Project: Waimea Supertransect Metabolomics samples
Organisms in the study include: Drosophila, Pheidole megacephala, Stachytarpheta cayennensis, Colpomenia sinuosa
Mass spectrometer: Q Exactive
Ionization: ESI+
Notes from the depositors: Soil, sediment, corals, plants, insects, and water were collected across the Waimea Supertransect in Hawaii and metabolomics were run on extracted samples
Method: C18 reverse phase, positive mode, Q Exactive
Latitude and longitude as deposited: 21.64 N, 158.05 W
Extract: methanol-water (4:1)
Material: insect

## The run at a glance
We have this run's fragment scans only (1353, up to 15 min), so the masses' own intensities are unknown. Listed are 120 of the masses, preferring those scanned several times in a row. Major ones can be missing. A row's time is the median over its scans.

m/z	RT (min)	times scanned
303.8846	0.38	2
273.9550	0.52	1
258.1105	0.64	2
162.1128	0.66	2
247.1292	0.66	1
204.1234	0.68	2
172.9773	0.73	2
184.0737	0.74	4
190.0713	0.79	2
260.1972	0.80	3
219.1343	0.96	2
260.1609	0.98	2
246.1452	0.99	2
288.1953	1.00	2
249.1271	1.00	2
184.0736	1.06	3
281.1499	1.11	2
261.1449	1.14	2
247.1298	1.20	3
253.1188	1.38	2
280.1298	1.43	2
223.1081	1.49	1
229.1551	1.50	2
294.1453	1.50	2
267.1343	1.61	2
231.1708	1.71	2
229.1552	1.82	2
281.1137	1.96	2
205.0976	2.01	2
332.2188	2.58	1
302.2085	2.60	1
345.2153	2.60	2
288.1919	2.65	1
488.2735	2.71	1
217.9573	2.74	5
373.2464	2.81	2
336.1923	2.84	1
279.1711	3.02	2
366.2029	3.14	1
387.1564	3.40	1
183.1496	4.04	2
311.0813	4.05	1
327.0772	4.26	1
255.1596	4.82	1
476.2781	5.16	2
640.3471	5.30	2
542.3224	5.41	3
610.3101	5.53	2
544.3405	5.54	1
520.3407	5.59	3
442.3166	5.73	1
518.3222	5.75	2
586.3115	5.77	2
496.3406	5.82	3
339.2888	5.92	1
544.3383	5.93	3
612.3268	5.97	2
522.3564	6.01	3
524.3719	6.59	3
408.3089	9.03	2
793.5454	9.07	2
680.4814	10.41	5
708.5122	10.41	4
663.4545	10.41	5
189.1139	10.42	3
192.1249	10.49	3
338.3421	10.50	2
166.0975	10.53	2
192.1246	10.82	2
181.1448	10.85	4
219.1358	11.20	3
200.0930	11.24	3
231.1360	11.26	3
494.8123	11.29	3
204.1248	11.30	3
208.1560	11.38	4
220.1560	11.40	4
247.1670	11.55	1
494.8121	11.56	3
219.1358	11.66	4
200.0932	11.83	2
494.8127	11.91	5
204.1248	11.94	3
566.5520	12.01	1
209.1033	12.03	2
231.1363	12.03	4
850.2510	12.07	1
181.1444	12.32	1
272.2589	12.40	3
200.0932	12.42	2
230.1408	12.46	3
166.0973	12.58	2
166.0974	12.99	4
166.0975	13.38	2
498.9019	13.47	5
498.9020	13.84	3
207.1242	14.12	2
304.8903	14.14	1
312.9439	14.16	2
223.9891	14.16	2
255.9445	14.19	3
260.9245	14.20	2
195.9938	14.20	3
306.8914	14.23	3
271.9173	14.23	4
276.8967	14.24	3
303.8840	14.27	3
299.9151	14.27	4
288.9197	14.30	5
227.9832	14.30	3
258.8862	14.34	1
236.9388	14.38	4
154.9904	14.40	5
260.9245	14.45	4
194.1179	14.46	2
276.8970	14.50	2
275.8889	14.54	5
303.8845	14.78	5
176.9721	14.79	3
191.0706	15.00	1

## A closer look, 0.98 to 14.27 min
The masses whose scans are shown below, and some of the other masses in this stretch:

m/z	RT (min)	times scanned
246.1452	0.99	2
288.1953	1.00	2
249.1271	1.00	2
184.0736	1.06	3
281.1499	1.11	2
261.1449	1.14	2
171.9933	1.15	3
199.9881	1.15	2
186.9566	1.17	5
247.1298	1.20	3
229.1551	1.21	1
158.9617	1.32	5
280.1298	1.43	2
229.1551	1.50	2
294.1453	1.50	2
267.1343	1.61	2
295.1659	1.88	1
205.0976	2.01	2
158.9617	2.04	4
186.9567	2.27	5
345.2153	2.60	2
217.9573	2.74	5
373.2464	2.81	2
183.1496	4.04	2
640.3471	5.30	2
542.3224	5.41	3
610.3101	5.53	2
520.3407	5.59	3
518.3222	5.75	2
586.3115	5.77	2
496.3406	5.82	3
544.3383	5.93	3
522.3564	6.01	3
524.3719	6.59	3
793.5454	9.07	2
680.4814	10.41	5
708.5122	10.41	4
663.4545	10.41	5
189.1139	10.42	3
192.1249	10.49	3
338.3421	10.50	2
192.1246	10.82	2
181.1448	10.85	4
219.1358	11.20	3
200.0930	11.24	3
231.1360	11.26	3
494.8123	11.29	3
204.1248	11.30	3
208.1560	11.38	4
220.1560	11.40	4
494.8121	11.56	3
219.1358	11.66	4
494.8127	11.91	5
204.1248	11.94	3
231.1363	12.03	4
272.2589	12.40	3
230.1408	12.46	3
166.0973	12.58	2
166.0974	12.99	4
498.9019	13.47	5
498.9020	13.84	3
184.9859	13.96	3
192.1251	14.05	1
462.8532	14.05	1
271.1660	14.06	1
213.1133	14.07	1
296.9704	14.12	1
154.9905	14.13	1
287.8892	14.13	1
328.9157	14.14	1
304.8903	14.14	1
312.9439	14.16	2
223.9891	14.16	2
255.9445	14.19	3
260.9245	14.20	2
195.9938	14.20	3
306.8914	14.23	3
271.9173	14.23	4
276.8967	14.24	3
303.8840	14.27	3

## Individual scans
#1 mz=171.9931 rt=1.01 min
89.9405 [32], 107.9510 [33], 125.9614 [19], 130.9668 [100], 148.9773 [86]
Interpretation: Likely inorganic or metal-containing ion. Estimated probability 0.80.

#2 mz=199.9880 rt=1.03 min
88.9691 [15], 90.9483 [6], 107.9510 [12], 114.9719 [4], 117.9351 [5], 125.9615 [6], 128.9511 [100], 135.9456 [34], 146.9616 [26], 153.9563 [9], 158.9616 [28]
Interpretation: Likely inorganic or metal-containing ion. Estimated probability 0.80.

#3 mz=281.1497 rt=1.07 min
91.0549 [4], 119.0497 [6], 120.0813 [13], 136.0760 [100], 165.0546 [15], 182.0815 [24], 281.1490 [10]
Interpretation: Ion C14H21N2O4+, likely [M+H]+ of C14H20N2O4; structure open. Estimated probability 0.98.
Structure candidates for C14H20N2O4 [M+H]+, most likely first: 0.13 Val-Tyr, CC(C)C(N)C(=O)NC(Cc1ccc(O)cc1)C(=O)O; 0.09 2-(5-aminopentanoylamino)-3-(4-hydroxyphenyl)propanoic acid, NCCCCC(=O)NC(Cc1ccc(O)cc1)C(=O)O; 0.06 Tyrosyl-Valine, CC(C)C(NC(=O)C(N)Cc1ccc(O)cc1)C(=O)O; 0.72 something else
Fragment ions: 281.1490 = precursor; 182.0815 = C9H12NO3+ (loss of C5H9NO); 165.0546 = C9H9O3+ (loss of C5H12N2O); 136.0760 = C8H10NO+ (loss of C6H11NO3); 120.0813 = C8H10N+ (loss of C6H11NO4); 119.0497 = C8H7O+ (loss of C6H14N2O3); 91.0549 = C7H7+ (loss of C7H14N2O4)

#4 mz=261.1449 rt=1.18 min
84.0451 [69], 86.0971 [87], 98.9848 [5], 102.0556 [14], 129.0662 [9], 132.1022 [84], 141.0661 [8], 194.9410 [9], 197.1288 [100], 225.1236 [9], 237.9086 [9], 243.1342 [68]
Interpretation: Tentatively Glu-Leu, CC(C)CC(NC(=O)C(N)CCC(=O)O)C(=O)O or a related isomer (C11H20N2O5, [M+H]+). Estimated probability 0.52.
Structure candidates for C11H20N2O5 [M+H]+, most likely first: 0.41 Glu-Leu, CC(C)CC(NC(=O)C(N)CCC(=O)O)C(=O)O; 0.59 something else
Fragment ions: 243.1342 = C11H19N2O4+ (loss of H2O); 225.1236 = C11H17N2O3+ (loss of 2 H2O); 197.1288 = C10H17N2O2+ (loss of CH2O2 + H2O); 141.0661 = C6H9N2O2+ (loss of C5H12O3); 132.1022 = C6H14NO2+ (loss of C5H7NO3); 129.0662 = C5H9N2O2+ (loss of C6H12O3); 102.0556 = C4H8NO2+ (loss of C7H13NO3); 86.0971 = C5H12N+ (loss of C6H9NO5); 84.0451 = C4H6NO+ (loss of C7H15NO4)

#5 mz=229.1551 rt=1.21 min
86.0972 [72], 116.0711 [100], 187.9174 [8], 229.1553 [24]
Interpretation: Tentatively H-Ile-Pro-OH, CCC(C)C(N)C(=O)N1CCCC1C(=O)O or a related isomer (C11H20N2O3, [M+H]+). Estimated probability 0.51.
Structure candidates for C11H20N2O3 [M+H]+, most likely first: 0.09 H-Ile-Pro-OH, CCC(C)C(N)C(=O)N1CCCC1C(=O)O; 0.09 Leucylproline, CC(C)CC(N)C(=O)N1CCCC1C(=O)O; 0.82 something else
Fragment ions: 229.1553 = precursor; 116.0711 = C5H10NO2+ (loss of C6H11NO); 86.0972 = C5H12N+ (loss of C6H9NO3)

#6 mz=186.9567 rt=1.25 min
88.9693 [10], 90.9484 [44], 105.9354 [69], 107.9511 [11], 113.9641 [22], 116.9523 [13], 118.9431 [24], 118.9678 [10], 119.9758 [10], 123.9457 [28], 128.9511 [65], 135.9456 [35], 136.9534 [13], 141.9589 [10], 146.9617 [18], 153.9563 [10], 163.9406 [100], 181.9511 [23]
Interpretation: Likely inorganic or metal-containing ion. Estimated probability 0.80.

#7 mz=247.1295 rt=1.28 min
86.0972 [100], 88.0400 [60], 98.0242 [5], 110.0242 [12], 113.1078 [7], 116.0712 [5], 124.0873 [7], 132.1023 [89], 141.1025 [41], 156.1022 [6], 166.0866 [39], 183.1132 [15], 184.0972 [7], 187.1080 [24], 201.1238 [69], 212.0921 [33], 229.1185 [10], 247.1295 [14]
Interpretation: Ion C10H19N2O5+, likely [M+H]+ of C10H18N2O5; structure open. Estimated probability 0.98. Likely class: Carboxylic acids and derivatives.
Fragment ions: 247.1295 = precursor; 229.1185 = C10H17N2O4+ (loss of H2O); 212.0921 = C10H14NO4+ (loss of H2O + NH3); 201.1238 = C9H17N2O3+ (loss of CH2O2); 187.1080 = C8H15N2O3+ (loss of C2H4O2); 184.0972 = C9H14NO3+ (loss of CH5NO2); 183.1132 = C9H15N2O2+ (loss of CH2O2 + H2O); 166.0866 = C9H12NO2+; 156.1022 = C8H14NO2+ (loss of C2H5NO3); 141.1025 = C7H13N2O+ (loss of C3H6O4); 132.1023 = C6H14NO2+ (loss of C4H5NO3); 116.0712 = C5H10NO2+ (loss of C5H9NO3); 113.1078 = C6H13N2+ (loss of C4H6O5); 110.0242 = C5H4NO2+; 98.0242 = C4H4NO2+ (loss of C6H15NO3); 88.0400 = C3H6NO2+ (loss of C7H13NO3); 86.0972 = C5H12N+ (loss of C5H7NO5)

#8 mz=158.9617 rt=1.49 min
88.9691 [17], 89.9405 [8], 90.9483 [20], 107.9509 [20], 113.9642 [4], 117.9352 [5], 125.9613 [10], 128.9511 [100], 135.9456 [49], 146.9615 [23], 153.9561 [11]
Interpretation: Likely salt cluster ion. Estimated probability 0.80.

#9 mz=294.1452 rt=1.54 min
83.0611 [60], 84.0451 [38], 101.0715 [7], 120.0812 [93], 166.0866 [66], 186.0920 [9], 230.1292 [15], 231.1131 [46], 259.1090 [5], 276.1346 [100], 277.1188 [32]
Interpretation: Tentatively Gln-Phe, NC(=O)CCC(N)C(=O)NC(Cc1ccccc1)C(=O)O or a related isomer (C14H19N3O4, [M+H]+). Estimated probability 0.69.
Fragment ions: 277.1188 = C14H17N2O4+ (loss of NH3); 276.1346 = C14H18N3O3+ (loss of H2O); 259.1090 = C14H15N2O3+ (loss of H2O + NH3); 231.1131 = C13H15N2O2+ (loss of CH5NO2); 230.1292 = C13H16N3O+ (loss of CH2O2 + H2O); 186.0920 = C12H12NO+ (loss of C2H8N2O3); 166.0866 = C9H12NO2+ (loss of C5H8N2O2); 120.0812 = C8H10N+ (loss of C6H10N2O4); 101.0715 = C4H9N2O+ (loss of C10H11NO3); 84.0451 = C4H6NO+; 83.0611 = C4H7N2+

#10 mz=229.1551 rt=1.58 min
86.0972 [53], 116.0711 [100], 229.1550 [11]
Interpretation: Tentatively H-Ile-Pro-OH, CCC(C)C(N)C(=O)N1CCCC1C(=O)O or a related isomer (C11H20N2O3, [M+H]+). Estimated probability 0.53.
Structure candidates for C11H20N2O3 [M+H]+, most likely first: 0.39 H-Ile-Pro-OH, CCC(C)C(N)C(=O)N1CCCC1C(=O)O; 0.20 Leucylproline, CC(C)CC(N)C(=O)N1CCCC1C(=O)O; 0.41 something else
Fragment ions: 229.1550 = precursor; 116.0711 = C5H10NO2+ (loss of C6H11NO); 86.0972 = C5H12N+ (loss of C6H9NO3)

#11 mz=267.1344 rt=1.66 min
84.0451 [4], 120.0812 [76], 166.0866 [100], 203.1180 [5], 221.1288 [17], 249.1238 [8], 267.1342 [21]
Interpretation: Likely H-Thr-Phe-OH, CC(O)C(N)C(=O)NC(Cc1ccccc1)C(=O)O or a close isomer (C13H18N2O4, [M+H]+). Estimated probability 0.86.
Fragment ions: 267.1342 = precursor; 249.1238 = C13H17N2O3+ (loss of H2O); 221.1288 = C12H17N2O2+ (loss of CH2O2); 203.1180 = C12H15N2O+ (loss of CH2O2 + H2O); 166.0866 = C9H12NO2+ (loss of C4H7NO2); 120.0812 = C8H10N+ (loss of C5H9NO4); 84.0451 = C4H6NO+ (loss of C9H13NO3)

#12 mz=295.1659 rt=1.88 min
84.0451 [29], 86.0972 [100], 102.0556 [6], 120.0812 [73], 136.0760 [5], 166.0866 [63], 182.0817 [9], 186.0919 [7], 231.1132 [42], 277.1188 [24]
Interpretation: Tentatively H-Leu-Tyr-OH, CC(C)CC(N)C(=O)NC(Cc1ccc(O)cc1)C(=O)O or a related isomer (C15H22N2O4, [M+H]+). Estimated probability 0.55.
Fragment ions: 231.1132 = C13H15N2O2+; 186.0919 = C12H12NO+; 182.0817 = C9H12NO3+ (loss of C6H11NO); 166.0866 = C9H12NO2+ (loss of C6H11NO2); 136.0760 = C8H10NO+ (loss of C7H13NO3); 120.0812 = C8H10N+ (loss of C7H13NO4); 102.0556 = C4H8NO2+ (loss of C11H15NO2); 86.0972 = C5H12N+; 84.0451 = C4H6NO+

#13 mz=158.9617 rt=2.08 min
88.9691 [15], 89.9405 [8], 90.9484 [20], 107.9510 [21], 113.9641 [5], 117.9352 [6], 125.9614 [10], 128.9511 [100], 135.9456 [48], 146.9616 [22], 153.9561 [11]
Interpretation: Likely salt cluster ion. Estimated probability 0.80.

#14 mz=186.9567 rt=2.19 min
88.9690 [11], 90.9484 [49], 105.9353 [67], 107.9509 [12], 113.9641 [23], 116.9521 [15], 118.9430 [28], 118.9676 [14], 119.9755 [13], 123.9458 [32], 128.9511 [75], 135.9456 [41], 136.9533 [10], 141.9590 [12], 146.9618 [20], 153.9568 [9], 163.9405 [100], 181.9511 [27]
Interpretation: Likely inorganic or metal-containing ion. Estimated probability 0.80.

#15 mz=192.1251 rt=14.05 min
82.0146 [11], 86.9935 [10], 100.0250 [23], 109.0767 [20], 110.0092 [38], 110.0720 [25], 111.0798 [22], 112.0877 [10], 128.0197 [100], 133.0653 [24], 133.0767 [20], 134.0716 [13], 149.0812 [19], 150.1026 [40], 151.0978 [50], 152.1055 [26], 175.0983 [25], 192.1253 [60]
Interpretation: The ion is C9H14N5+. A better scan would help confirm this. Estimated probability 0.97.
Fragment ions: 192.1253 = precursor; 175.0983 = C9H11N4+ (loss of NH3); 152.1055 = C7H12N4+•; 151.0978 = C7H11N4+ (loss of C2H3N); 150.1026 = C8H12N3+ (loss of CH2N2); 134.0716 = C7H8N3+ (loss of C2H6N2); 133.0767 = C8H9N2+ (loss of CH5N3); 112.0877 = C5H10N3+ (loss of C4H4N2); 110.0720 = C5H8N3+ (loss of C4H6N2); 109.0767 = C6H9N2+ (loss of C3H5N3)

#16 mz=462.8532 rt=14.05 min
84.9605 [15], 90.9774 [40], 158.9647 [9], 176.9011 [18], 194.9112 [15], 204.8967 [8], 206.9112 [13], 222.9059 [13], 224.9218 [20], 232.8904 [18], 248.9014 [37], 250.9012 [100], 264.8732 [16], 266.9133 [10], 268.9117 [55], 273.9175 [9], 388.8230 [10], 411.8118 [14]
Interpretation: Likely inorganic or metal-containing ion. Estimated probability 0.80.

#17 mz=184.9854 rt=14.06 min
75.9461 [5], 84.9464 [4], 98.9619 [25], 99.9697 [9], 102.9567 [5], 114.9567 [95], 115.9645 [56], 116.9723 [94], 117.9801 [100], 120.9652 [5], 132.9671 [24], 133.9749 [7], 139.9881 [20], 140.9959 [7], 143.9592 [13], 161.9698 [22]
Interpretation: Likely inorganic or metal-containing ion. Estimated probability 0.80.

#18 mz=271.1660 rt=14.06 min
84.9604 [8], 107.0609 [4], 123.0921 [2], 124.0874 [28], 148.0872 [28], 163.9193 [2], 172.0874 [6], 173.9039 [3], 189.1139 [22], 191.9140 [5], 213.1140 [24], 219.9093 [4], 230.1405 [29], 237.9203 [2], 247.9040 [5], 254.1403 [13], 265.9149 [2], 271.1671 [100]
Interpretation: Tentative composition C14H19N6+. Another ion of the same compound would help confirm this. Estimated probability 0.79.
Fragment ions: 271.1671 = precursor; 254.1403 = C14H16N5+ (loss of NH3); 230.1405 = C12H16N5+ (loss of C2H3N); 213.1140 = C12H13N4+ (loss of C2H6N2); 189.1139 = C10H13N4+ (loss of C4H6N2); 172.0874 = C10H10N3+ (loss of C4H9N3); 148.0872 = C8H10N3+ (loss of C6H9N3); 124.0874 = C6H10N3+ (loss of C8H9N3); 123.0921 = C7H11N2+ (loss of C7H8N4); 107.0609 = C6H7N2+ (loss of C8H12N4)

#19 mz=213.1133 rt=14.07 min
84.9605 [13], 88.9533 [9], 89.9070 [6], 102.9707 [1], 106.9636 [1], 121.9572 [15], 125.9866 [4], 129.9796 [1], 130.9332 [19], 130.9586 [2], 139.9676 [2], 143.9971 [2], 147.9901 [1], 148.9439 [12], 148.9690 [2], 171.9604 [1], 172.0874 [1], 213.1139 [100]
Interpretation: Likely inorganic or metal-containing ion. Estimated probability 0.80.

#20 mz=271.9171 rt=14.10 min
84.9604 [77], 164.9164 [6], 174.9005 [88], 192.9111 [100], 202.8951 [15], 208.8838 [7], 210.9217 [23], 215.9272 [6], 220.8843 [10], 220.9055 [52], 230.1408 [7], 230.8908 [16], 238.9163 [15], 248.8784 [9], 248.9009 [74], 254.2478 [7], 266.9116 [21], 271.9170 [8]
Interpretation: Likely inorganic or metal-containing ion. Estimated probability 0.80.

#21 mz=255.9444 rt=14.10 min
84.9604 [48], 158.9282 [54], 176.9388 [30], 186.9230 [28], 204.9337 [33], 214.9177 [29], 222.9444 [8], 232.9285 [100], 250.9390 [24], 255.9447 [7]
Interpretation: Likely inorganic or metal-containing ion. Estimated probability 0.80.

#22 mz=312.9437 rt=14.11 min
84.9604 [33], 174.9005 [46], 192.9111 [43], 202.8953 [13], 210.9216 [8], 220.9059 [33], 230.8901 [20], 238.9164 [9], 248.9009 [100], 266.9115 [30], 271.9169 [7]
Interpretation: Likely inorganic or metal-containing ion. Estimated probability 0.80.

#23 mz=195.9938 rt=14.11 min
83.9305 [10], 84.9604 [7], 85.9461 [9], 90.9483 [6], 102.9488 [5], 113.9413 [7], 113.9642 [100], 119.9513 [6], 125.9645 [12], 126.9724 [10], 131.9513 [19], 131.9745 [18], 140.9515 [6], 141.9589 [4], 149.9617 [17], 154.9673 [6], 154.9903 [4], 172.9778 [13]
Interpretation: Likely inorganic or metal-containing ion. Estimated probability 0.80.

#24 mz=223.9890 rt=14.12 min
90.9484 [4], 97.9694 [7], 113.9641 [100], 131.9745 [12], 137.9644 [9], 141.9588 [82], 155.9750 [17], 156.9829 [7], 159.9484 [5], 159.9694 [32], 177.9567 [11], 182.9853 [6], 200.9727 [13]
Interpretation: Likely inorganic or metal-containing ion. Estimated probability 0.80.

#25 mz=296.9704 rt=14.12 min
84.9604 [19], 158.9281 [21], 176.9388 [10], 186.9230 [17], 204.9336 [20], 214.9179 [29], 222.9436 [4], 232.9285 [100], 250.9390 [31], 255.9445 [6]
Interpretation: Likely inorganic or metal-containing ion. Estimated probability 0.80.

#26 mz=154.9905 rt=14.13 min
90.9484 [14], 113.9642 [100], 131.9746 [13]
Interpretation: Likely inorganic or metal-containing ion. Estimated probability 0.65.

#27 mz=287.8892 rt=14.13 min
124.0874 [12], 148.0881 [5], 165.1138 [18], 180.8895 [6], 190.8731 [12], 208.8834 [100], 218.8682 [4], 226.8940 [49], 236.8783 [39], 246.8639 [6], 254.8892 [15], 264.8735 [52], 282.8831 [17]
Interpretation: Likely inorganic or metal-containing ion. Estimated probability 0.80.

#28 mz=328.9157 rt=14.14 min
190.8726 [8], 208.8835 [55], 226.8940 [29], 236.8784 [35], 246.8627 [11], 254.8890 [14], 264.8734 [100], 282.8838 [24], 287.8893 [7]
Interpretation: Likely inorganic or metal-containing ion. Estimated probability 0.80.

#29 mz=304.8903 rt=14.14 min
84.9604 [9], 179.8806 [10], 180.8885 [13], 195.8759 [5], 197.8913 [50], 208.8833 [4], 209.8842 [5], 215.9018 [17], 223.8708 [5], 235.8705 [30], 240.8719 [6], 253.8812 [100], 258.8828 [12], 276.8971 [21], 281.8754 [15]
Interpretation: Likely inorganic or metal-containing ion. Estimated probability 0.80.

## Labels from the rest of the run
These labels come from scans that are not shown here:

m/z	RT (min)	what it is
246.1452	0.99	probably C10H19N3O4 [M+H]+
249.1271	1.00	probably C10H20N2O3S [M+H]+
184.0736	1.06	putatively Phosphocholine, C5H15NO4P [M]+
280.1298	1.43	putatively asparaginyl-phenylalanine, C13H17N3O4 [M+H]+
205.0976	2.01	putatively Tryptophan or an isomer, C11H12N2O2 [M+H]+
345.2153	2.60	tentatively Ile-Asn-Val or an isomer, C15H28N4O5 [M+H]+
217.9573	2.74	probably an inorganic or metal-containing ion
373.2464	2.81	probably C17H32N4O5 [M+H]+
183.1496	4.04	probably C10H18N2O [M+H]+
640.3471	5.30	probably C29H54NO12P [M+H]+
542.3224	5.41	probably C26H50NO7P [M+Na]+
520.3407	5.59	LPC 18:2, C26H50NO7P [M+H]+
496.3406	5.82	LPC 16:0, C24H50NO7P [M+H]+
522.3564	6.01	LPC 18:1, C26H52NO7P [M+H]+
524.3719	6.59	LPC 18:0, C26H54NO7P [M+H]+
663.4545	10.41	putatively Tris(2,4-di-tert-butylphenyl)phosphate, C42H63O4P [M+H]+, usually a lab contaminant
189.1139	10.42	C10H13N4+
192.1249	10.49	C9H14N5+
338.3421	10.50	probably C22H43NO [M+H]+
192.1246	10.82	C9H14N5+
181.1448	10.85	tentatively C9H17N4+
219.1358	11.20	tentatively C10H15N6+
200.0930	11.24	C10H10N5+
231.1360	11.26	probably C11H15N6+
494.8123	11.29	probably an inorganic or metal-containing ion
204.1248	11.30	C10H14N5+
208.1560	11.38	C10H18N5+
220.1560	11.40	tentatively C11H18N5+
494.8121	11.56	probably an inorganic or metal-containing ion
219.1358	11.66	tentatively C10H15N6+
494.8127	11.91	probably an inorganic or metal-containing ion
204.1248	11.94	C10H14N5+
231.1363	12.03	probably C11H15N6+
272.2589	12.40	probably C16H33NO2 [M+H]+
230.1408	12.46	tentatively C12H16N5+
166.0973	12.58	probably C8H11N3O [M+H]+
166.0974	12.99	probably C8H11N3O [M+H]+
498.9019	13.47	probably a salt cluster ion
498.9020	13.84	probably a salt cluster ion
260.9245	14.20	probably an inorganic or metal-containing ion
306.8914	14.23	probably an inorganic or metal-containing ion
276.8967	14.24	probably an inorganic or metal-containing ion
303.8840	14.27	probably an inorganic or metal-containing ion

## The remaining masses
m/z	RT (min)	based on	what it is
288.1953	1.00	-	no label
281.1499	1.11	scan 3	probably C14H20N2O4 [M+H]+
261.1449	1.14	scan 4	tentatively Glu-Leu or an isomer, C11H20N2O5 [M+H]+
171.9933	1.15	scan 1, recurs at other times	probably an inorganic or metal-containing ion (perhaps background, or a peak's tail)
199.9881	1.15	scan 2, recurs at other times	probably an inorganic or metal-containing ion (perhaps background, or a peak's tail)
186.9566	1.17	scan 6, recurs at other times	probably an inorganic or metal-containing ion (perhaps background, or a peak's tail)
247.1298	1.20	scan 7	probably C10H18N2O5 [M+H]+
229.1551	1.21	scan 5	tentatively H-Ile-Pro-OH or an isomer, C11H20N2O3 [M+H]+
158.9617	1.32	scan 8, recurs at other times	probably a salt cluster ion (perhaps background, or a peak's tail)
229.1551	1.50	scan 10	tentatively H-Ile-Pro-OH or an isomer, C11H20N2O3 [M+H]+
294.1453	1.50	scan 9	tentatively Gln-Phe or an isomer, C14H19N3O4 [M+H]+
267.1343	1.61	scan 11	likely H-Thr-Phe-OH or an isomer, C13H18N2O4 [M+H]+
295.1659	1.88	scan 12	tentatively H-Leu-Tyr-OH or an isomer, C15H22N2O4 [M+H]+
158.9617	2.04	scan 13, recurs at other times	probably a salt cluster ion (perhaps background, or a peak's tail)
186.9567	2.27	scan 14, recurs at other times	probably an inorganic or metal-containing ion (perhaps background, or a peak's tail)
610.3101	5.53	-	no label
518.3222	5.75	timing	probably [M+Na]+ of the molecule that gives 496.3406 (LPC 16:0)
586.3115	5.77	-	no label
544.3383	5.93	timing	probably [M+Na]+ of the molecule that gives 522.3564 (LPC 18:1)
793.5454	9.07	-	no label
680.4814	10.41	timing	probably [M+NH4]+ of the molecule that gives 663.4545 (putatively Tris(2,4-di-tert-butylphenyl)phosphate), usually a lab contaminant
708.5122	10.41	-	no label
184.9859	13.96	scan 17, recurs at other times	probably an inorganic or metal-containing ion (perhaps background, or a peak's tail)
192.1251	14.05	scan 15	probably C9H14N5+
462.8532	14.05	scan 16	probably an inorganic or metal-containing ion
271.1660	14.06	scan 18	tentatively C14H19N6+
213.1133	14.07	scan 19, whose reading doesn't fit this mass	no label
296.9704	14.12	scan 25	probably an inorganic or metal-containing ion
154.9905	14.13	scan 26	probably an inorganic or metal-containing ion
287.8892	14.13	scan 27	probably an inorganic or metal-containing ion
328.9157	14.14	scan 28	probably an inorganic or metal-containing ion
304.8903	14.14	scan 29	probably an inorganic or metal-containing ion
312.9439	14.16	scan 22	probably an inorganic or metal-containing ion
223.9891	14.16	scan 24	probably an inorganic or metal-containing ion
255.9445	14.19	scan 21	probably an inorganic or metal-containing ion
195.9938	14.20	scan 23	probably an inorganic or metal-containing ion
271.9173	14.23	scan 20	probably an inorganic or metal-containing ion

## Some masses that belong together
- At 5.82 min, 2 masses probably come from one molecule, LPC 16:0 (C24H50NO7P): 496.3406 [M+H]+ and 518.3222 [M+Na]+.
- At 6.01 min, 2 masses probably come from one molecule, LPC 18:1 (C26H52NO7P): 522.3564 [M+H]+ and 544.3383 [M+Na]+.
- At 10.41 min, 2 masses probably come from one molecule, putatively Tris(2,4-di-tert-butylphenyl)phosphate (C42H63O4P), usually a lab contaminant: 663.4545 [M+H]+ and 680.4814 [M+NH4]+.